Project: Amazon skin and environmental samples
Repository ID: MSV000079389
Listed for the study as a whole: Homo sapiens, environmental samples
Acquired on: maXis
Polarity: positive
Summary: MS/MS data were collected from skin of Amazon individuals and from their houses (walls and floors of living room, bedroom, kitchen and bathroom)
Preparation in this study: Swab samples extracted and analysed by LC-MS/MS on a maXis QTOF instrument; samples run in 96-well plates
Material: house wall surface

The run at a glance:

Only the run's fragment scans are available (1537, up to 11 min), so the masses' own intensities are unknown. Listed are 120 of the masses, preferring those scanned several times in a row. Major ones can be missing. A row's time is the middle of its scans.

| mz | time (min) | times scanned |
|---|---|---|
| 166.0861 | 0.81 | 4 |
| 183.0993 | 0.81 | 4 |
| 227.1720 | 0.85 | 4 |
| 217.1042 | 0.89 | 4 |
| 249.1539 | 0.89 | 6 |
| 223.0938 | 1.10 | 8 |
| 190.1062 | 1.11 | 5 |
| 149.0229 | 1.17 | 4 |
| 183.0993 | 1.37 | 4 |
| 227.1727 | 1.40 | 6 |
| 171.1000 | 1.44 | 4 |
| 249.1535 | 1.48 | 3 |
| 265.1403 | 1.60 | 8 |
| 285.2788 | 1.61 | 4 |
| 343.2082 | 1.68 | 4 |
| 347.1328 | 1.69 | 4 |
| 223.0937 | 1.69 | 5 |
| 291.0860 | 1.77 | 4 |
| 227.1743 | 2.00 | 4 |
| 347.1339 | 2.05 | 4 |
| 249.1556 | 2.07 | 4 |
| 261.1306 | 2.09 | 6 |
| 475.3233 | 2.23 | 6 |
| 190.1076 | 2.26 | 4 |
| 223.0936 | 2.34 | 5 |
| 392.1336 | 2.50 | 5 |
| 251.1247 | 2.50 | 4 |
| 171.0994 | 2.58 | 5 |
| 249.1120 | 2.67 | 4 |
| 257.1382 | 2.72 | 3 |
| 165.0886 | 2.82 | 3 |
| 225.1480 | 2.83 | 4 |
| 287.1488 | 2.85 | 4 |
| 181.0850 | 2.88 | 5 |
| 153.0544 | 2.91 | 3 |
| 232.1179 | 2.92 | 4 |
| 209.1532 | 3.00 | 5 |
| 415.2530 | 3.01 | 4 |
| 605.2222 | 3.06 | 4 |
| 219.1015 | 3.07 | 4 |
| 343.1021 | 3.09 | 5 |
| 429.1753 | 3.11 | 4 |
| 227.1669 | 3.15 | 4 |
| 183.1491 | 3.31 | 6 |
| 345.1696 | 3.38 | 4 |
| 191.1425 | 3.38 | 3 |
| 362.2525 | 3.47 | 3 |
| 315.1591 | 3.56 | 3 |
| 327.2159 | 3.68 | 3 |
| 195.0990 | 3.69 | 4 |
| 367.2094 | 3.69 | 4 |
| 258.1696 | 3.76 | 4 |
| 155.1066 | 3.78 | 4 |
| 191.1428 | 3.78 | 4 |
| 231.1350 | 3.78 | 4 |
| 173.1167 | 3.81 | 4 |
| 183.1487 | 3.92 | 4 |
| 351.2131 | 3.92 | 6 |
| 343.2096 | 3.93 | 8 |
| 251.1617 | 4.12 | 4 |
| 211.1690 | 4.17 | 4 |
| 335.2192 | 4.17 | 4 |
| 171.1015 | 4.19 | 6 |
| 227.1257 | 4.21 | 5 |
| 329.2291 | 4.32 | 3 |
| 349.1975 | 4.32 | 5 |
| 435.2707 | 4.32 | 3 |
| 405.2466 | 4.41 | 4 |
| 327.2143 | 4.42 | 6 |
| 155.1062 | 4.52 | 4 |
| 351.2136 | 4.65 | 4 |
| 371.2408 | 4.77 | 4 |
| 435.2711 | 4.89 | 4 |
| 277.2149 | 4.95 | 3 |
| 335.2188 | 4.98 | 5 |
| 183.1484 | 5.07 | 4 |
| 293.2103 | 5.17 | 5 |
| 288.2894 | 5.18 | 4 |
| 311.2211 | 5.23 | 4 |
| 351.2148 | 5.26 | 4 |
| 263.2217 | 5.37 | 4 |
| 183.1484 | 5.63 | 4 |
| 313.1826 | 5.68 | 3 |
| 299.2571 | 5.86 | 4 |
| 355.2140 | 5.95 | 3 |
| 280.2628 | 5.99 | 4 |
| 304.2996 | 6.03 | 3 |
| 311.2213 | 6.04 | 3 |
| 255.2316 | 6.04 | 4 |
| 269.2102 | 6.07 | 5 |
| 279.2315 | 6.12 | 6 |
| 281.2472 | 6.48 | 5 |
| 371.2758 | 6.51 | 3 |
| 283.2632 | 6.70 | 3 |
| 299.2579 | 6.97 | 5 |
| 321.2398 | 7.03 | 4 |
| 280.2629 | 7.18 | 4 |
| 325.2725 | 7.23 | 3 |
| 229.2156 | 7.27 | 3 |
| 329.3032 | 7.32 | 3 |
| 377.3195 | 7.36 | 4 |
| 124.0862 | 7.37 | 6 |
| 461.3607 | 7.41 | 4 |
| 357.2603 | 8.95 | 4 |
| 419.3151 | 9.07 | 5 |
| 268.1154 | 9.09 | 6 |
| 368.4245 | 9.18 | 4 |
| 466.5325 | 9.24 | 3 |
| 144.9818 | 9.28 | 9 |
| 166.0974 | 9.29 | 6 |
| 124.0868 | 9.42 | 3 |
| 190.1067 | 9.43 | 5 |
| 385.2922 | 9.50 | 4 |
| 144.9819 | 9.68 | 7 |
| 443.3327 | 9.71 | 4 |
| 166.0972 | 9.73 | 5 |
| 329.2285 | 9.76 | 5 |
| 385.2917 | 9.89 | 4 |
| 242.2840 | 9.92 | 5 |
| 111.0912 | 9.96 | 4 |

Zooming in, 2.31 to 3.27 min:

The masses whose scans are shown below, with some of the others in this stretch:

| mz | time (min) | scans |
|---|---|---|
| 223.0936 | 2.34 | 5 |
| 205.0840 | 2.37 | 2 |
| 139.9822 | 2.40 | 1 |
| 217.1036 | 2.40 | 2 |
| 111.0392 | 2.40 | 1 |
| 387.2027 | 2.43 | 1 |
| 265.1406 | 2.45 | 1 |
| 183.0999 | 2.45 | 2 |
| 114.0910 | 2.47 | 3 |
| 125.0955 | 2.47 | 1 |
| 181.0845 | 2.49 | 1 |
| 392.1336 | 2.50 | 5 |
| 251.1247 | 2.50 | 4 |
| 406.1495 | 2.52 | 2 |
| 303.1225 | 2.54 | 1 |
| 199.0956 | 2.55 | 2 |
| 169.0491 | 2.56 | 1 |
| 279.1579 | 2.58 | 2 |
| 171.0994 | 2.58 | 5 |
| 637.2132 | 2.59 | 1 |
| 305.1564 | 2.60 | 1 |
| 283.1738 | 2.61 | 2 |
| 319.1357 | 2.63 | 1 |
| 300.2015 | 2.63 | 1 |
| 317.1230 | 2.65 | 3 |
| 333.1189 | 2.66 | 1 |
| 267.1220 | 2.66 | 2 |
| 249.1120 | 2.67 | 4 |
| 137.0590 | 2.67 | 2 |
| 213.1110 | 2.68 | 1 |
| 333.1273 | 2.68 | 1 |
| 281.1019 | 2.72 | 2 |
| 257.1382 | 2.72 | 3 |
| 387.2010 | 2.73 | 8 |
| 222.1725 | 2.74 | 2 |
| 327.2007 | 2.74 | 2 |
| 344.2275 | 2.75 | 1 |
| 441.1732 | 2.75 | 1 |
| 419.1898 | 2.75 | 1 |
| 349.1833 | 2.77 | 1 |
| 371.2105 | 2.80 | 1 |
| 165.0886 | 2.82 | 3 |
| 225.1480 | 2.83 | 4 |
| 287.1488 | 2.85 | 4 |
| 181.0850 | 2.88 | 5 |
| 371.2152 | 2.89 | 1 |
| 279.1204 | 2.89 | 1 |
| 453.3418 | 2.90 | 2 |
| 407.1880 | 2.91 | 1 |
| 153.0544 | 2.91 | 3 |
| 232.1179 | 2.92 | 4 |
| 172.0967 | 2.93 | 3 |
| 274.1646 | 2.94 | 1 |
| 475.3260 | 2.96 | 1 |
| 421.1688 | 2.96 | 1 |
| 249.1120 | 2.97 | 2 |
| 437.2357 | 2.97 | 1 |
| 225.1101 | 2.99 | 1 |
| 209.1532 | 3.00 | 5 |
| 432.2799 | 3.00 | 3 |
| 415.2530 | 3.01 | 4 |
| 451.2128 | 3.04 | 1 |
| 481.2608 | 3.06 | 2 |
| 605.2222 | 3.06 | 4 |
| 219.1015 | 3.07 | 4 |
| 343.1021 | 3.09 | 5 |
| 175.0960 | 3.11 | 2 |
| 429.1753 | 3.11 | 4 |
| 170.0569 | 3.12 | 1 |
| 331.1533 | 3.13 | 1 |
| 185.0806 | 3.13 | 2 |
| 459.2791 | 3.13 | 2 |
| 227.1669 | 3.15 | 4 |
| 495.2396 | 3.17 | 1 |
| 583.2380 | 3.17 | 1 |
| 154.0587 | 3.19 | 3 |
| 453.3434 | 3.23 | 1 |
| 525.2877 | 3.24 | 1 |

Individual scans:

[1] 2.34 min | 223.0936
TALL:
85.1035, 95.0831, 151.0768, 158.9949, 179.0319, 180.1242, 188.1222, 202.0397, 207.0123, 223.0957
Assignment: Ion formula probably C10H16NaO4+. This scan alone may not settle the call. Much of the strong signal is not assigned to this ion.

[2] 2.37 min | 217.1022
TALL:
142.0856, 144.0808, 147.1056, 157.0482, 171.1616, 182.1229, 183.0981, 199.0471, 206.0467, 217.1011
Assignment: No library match. Formula: undetermined.

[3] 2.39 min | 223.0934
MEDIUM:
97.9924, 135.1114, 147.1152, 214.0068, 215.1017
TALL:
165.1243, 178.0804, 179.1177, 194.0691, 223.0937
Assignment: Ion formula probably C10H16NaO4+. This scan alone may not settle the call. Much of the strong signal is not assigned to this ion.

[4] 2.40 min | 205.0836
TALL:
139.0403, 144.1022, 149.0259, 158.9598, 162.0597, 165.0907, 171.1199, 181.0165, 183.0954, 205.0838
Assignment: Ion formula probably C10H14NaO3+. This scan alone may not settle the call. Much of the strong signal is not assigned to this ion.

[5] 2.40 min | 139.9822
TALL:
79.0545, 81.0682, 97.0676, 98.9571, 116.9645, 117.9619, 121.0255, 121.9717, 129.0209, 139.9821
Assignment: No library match. Formula: undetermined. Neutral losses: H2O to 121.9717.

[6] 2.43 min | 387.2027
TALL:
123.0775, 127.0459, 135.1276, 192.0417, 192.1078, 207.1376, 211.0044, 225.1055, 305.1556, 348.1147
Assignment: Ion formula probably C19H31O8+. This scan alone may not settle the call. Much of the strong signal is not assigned to this ion.

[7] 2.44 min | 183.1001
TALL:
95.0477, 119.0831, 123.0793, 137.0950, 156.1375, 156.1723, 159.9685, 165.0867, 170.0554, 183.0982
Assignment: Ion formula probably C6H11N6O+. This scan alone may not settle the call. Much of the strong signal is not assigned to this ion.

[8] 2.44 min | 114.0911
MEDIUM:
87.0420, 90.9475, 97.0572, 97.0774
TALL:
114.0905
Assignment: Ion formula probably C6H12NO+.

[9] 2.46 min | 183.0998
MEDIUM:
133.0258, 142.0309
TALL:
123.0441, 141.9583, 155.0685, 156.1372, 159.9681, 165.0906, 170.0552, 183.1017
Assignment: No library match. Formula: undetermined. Neutral losses: C2H4 to 155.0685.

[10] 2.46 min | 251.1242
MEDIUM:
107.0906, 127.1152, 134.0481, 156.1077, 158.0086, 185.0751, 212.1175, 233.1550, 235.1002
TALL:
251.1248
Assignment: Ion formula probably C12H20NaO4+. This scan alone may not settle the call.

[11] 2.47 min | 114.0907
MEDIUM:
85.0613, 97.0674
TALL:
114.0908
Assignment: Ion formula C6H12NO+; adduct and structure open. This scan alone may not settle the call.

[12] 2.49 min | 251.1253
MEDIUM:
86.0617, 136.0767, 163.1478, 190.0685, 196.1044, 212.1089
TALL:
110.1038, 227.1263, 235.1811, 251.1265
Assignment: Ion formula probably C12H20NaO4+. This scan alone may not settle the call. Much of the strong signal is not assigned to this ion.

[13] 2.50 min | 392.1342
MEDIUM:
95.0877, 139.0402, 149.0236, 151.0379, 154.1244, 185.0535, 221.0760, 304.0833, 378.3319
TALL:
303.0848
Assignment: Ion formula probably C19H22NO8+.
Peak assignments:
- 149.0236 C8H5O3+
- 303.0848 C16H15O6+ (C3H7NO2 lost)
- 304.0833 C15H14NO6+ (C4H8O2 lost)

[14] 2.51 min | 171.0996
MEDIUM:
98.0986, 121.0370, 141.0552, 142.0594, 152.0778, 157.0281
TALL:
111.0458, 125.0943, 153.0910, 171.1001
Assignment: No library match. Formula: undetermined. Neutral losses: CH2O2 to 125.0943.

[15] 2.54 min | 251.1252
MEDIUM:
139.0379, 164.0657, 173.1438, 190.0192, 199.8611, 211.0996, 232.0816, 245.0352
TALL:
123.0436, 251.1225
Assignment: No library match. Formula: undetermined.

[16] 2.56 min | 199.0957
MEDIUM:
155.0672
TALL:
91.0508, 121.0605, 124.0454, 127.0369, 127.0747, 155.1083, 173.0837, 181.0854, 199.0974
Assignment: Ion formula C10H15O4+; adduct and structure open. This scan alone may not settle the call. Much of the strong signal is not assigned to this ion.

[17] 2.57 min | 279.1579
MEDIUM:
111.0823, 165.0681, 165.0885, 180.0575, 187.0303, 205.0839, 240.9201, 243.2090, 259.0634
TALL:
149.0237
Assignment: [M+H]+ of C16H22O4; a weak lead is Dibutyl phthalate, CCCCOC(=O)c1ccccc1C(=O)OCCCC or something close to it. Likely class: Benzene and substituted derivatives.
Possible structures for C16H22O4 [M+H]+ (probability):
- Dibutyl phthalate, CCCCOC(=O)c1ccccc1C(=O)OCCCC (0.24)
- none of these (0.76)
Peak assignments:
- 149.0237 C8H5O3+

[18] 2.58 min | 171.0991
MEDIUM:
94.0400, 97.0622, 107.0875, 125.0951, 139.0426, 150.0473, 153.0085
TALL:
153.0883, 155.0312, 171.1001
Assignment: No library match. Formula: undetermined. Neutral losses: H2O to 153.0883.

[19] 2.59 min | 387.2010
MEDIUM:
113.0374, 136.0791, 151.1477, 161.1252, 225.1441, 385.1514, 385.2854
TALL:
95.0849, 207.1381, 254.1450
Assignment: Ion formula probably C19H31O8+. Much of the strong signal is not assigned to this ion.

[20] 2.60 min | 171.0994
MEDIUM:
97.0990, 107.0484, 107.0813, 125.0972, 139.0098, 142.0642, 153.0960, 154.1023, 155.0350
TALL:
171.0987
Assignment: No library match. Formula: undetermined. Neutral losses: C2H2O3 to 97.0990. Fragments with one fitting formula: 107.0813 C3H11N2O2+.

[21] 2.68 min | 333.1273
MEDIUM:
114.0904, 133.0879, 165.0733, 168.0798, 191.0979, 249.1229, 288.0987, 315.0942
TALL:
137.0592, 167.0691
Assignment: The ion at 167.0691 would be the monomer if this is a proton-bound dimer. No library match. Formula: undetermined.

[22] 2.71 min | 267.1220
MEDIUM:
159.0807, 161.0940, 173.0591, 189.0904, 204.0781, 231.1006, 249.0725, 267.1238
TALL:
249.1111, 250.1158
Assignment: Ion formula probably C14H19O5+.
Peak assignments:
- 159.0807 C11H11O+
- 173.0591 C11H9O2+
- 189.0904 C12H13O2+ (C2H6O3 lost)
- 231.1006 C14H15O3+ (2 H2O lost)
- 249.1111 C14H17O4+ (H2O lost)
- 267.1238 C14H19O5+ precursor

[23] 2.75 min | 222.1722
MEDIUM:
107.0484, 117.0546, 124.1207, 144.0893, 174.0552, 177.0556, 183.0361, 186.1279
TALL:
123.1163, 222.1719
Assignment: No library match. Formula: undetermined.

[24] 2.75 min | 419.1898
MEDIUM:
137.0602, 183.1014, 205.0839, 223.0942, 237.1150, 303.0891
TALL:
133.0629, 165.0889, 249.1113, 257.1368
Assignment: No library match. Formula: undetermined. Neutral losses: C6H10O5 to 257.1368.

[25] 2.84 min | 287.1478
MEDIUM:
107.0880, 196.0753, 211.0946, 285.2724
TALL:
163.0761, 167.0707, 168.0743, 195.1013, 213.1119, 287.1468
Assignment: Ion formula probably C14H23O6+. This scan alone may not settle the call. Much of the strong signal is not assigned to this ion.

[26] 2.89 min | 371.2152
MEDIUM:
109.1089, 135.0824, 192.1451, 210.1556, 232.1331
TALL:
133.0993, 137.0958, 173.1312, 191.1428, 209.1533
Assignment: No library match. Formula: undetermined.

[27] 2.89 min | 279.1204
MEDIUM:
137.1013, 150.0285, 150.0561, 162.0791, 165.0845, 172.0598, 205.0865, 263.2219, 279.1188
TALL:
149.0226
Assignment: Ion formula probably C13H20NaO5+. This ion alone may not settle the call.
Peak assignments:
- 149.0226 C8H5O3+
- 205.0865 C12H13O3+
- 279.1188 C13H20NaO5+ precursor

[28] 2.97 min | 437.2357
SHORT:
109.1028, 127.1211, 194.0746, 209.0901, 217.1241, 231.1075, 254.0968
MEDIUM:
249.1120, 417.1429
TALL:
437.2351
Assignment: Ion formula probably C18H38NaO10+. This ion alone may not settle the call.

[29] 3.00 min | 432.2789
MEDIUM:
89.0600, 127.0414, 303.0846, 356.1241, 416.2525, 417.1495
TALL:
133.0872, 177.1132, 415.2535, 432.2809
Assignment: Ion formula probably C18H42NO10+. The call may need more than this one scan.
Possible structures for C18H38O10 [M+NH4]+ (probability):
- Nonaethylene glycol, OCCOCCOCCOCCOCCOCCOCCOCCOCCO (0.41)
- none of these (0.59)
Peak assignments:
- 89.0600 C4H9O2+
- 177.1132 C8H17O4+
- 415.2535 C18H39O10+ (NH3 lost)
- 432.2809 C18H42NO10+ precursor

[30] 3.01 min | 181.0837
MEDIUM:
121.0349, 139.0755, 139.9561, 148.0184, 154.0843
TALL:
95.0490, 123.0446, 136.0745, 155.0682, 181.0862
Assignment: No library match. Formula: undetermined. Fragments with one fitting formula: 123.0446 C7H7O2+.

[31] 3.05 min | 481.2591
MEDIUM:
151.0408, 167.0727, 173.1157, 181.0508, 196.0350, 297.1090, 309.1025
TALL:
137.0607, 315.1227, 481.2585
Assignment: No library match. Formula: undetermined. Fragments with one fitting formula: 137.0607 C8H9O2+.

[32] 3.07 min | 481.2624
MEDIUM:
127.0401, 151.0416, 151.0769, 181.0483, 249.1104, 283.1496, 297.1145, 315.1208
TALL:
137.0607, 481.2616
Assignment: Ion formula C20H42NaO11+; adduct and structure open. This ion alone may not settle the call.

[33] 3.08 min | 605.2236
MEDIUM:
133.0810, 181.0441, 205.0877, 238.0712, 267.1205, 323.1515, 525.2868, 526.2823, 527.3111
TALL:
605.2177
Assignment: Ion formula C28H38NaO13+; adduct and structure open. This scan alone may not settle the call.

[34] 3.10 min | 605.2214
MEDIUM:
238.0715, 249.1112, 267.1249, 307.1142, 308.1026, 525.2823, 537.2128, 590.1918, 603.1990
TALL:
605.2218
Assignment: Ion formula C28H38NaO13+; adduct and structure open.

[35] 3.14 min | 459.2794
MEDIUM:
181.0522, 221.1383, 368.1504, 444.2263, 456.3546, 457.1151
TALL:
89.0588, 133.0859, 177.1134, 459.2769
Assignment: [M+H]+ of C20H42O11, probably decaethylene glycol, OCCOCCOCCOCCOCCOCCOCCOCCOCCOCCO.

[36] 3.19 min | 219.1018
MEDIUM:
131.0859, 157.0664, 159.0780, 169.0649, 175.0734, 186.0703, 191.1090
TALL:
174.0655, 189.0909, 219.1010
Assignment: Ion formula C13H15O3+; adduct and structure open.

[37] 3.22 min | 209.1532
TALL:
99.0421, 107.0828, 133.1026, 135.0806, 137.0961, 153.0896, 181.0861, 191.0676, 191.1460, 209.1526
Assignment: Likely formula C13H20O2 ([M+H]+, ion C13H21O2+). Much of the strong signal is not assigned to this ion.

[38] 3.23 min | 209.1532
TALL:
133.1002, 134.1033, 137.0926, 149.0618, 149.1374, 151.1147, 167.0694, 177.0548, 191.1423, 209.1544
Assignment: Ion formula C13H21O2+; adduct and structure open. Much of the strong signal is not assigned to this ion.

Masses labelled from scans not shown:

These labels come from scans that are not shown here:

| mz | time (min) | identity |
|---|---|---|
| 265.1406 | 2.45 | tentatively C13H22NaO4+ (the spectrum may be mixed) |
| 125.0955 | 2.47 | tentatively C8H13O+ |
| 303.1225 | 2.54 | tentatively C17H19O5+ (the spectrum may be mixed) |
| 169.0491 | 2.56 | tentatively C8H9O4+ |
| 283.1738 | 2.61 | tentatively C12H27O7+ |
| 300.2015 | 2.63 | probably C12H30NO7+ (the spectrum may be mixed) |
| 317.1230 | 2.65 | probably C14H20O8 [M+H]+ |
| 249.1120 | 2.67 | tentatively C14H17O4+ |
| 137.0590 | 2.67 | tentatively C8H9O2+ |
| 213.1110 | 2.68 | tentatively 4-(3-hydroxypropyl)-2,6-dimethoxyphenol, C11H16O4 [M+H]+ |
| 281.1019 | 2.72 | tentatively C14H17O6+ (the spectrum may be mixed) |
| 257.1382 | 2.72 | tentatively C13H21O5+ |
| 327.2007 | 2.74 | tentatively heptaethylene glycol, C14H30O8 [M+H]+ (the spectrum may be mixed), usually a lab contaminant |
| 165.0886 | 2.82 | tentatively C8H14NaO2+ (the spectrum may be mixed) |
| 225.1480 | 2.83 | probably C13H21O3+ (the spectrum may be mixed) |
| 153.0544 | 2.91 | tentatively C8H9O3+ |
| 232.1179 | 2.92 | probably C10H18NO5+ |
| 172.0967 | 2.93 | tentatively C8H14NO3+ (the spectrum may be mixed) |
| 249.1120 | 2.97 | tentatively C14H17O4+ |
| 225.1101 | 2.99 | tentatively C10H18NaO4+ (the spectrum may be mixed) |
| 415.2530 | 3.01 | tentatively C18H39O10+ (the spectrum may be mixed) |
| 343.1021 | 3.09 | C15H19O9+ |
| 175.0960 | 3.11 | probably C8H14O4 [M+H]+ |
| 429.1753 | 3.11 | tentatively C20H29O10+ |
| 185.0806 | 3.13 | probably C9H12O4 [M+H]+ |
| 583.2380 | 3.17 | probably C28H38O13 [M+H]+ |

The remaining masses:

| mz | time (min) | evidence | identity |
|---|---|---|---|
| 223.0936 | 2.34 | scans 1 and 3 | tentatively C10H16NaO4+ (the spectrum may be mixed) |
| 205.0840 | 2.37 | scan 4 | tentatively C10H14NaO3+ (the spectrum may be mixed) |
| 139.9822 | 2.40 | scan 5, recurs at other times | not assigned (perhaps background, or a peak's tail) |
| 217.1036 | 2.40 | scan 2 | not assigned |
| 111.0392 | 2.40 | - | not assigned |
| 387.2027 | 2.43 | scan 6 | tentatively C19H31O8+ (the spectrum may be mixed) |
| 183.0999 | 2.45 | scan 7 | tentatively C6H11N6O+ (the spectrum may be mixed) |
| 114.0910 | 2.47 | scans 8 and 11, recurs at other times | tentatively C6H12NO+ (perhaps background, or a peak's tail) |
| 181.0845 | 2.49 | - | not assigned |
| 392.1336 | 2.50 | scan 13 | tentatively C19H22NO8+ |
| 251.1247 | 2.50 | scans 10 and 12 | tentatively C12H20NaO4+ |
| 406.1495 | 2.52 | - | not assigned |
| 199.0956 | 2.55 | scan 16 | probably C10H15O4+ (the spectrum may be mixed) |
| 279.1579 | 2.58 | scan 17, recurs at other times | tentatively Dibutyl phthalate or an isomer, C16H22O4 [M+H]+, usually a lab contaminant (perhaps background, or a peak's tail) |
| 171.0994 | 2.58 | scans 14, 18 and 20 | not assigned |
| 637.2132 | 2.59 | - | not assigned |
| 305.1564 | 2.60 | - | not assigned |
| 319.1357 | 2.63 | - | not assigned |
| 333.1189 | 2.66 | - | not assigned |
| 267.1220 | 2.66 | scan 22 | tentatively C14H19O5+ |
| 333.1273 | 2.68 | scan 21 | not assigned |
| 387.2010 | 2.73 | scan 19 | tentatively C19H31O8+ (the spectrum may be mixed) |
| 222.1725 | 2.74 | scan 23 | not assigned |
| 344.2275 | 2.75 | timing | probably [M+NH4]+ of the molecule that gives 327.2007 (tentatively heptaethylene glycol), usually a lab contaminant |
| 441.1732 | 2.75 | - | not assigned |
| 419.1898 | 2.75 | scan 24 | not assigned |
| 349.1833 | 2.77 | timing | probably [M+Na]+ of the molecule that gives 327.2007 (tentatively heptaethylene glycol), usually a lab contaminant |
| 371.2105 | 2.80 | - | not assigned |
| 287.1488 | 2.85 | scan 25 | tentatively C14H23O6+ (the spectrum may be mixed) |
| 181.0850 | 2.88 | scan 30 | not assigned |
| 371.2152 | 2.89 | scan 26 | not assigned |
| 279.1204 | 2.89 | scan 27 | tentatively C13H20NaO5+ |
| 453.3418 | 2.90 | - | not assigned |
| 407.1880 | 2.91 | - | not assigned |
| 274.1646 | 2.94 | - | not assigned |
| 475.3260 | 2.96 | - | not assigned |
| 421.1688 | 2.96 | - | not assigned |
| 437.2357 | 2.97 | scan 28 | tentatively C18H38NaO10+ |
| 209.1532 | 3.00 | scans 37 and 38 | probably C13H20O2 [M+H]+ (the spectrum may be mixed) |
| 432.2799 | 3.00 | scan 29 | tentatively C18H42NO10+ |
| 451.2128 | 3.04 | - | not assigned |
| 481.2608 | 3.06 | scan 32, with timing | probably [M+Na]+ of the molecule that gives 459.2791 (likely decaethylene glycol), usually a lab contaminant |
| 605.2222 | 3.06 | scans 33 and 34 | probably C28H38NaO13+ |
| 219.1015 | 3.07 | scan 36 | probably C13H15O3+ |
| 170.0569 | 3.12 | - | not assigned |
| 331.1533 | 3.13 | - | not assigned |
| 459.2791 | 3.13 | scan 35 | likely decaethylene glycol, C20H42O11 [M+H]+, usually a lab contaminant |
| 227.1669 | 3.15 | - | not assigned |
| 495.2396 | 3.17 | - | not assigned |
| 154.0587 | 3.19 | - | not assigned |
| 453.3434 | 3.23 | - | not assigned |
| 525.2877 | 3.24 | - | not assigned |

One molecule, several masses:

- At 2.74 min, 3 masses probably come from one molecule, tentatively heptaethylene glycol (C14H30O8), usually a lab contaminant: 327.2007 [M+H]+, 349.1833 [M+Na]+ and 344.2275 [M+NH4]+.
- At 3.13 min, 2 masses probably come from one molecule, likely decaethylene glycol (C20H42O11), usually a lab contaminant: 459.2791 [M+H]+ and 481.2608 [M+Na]+.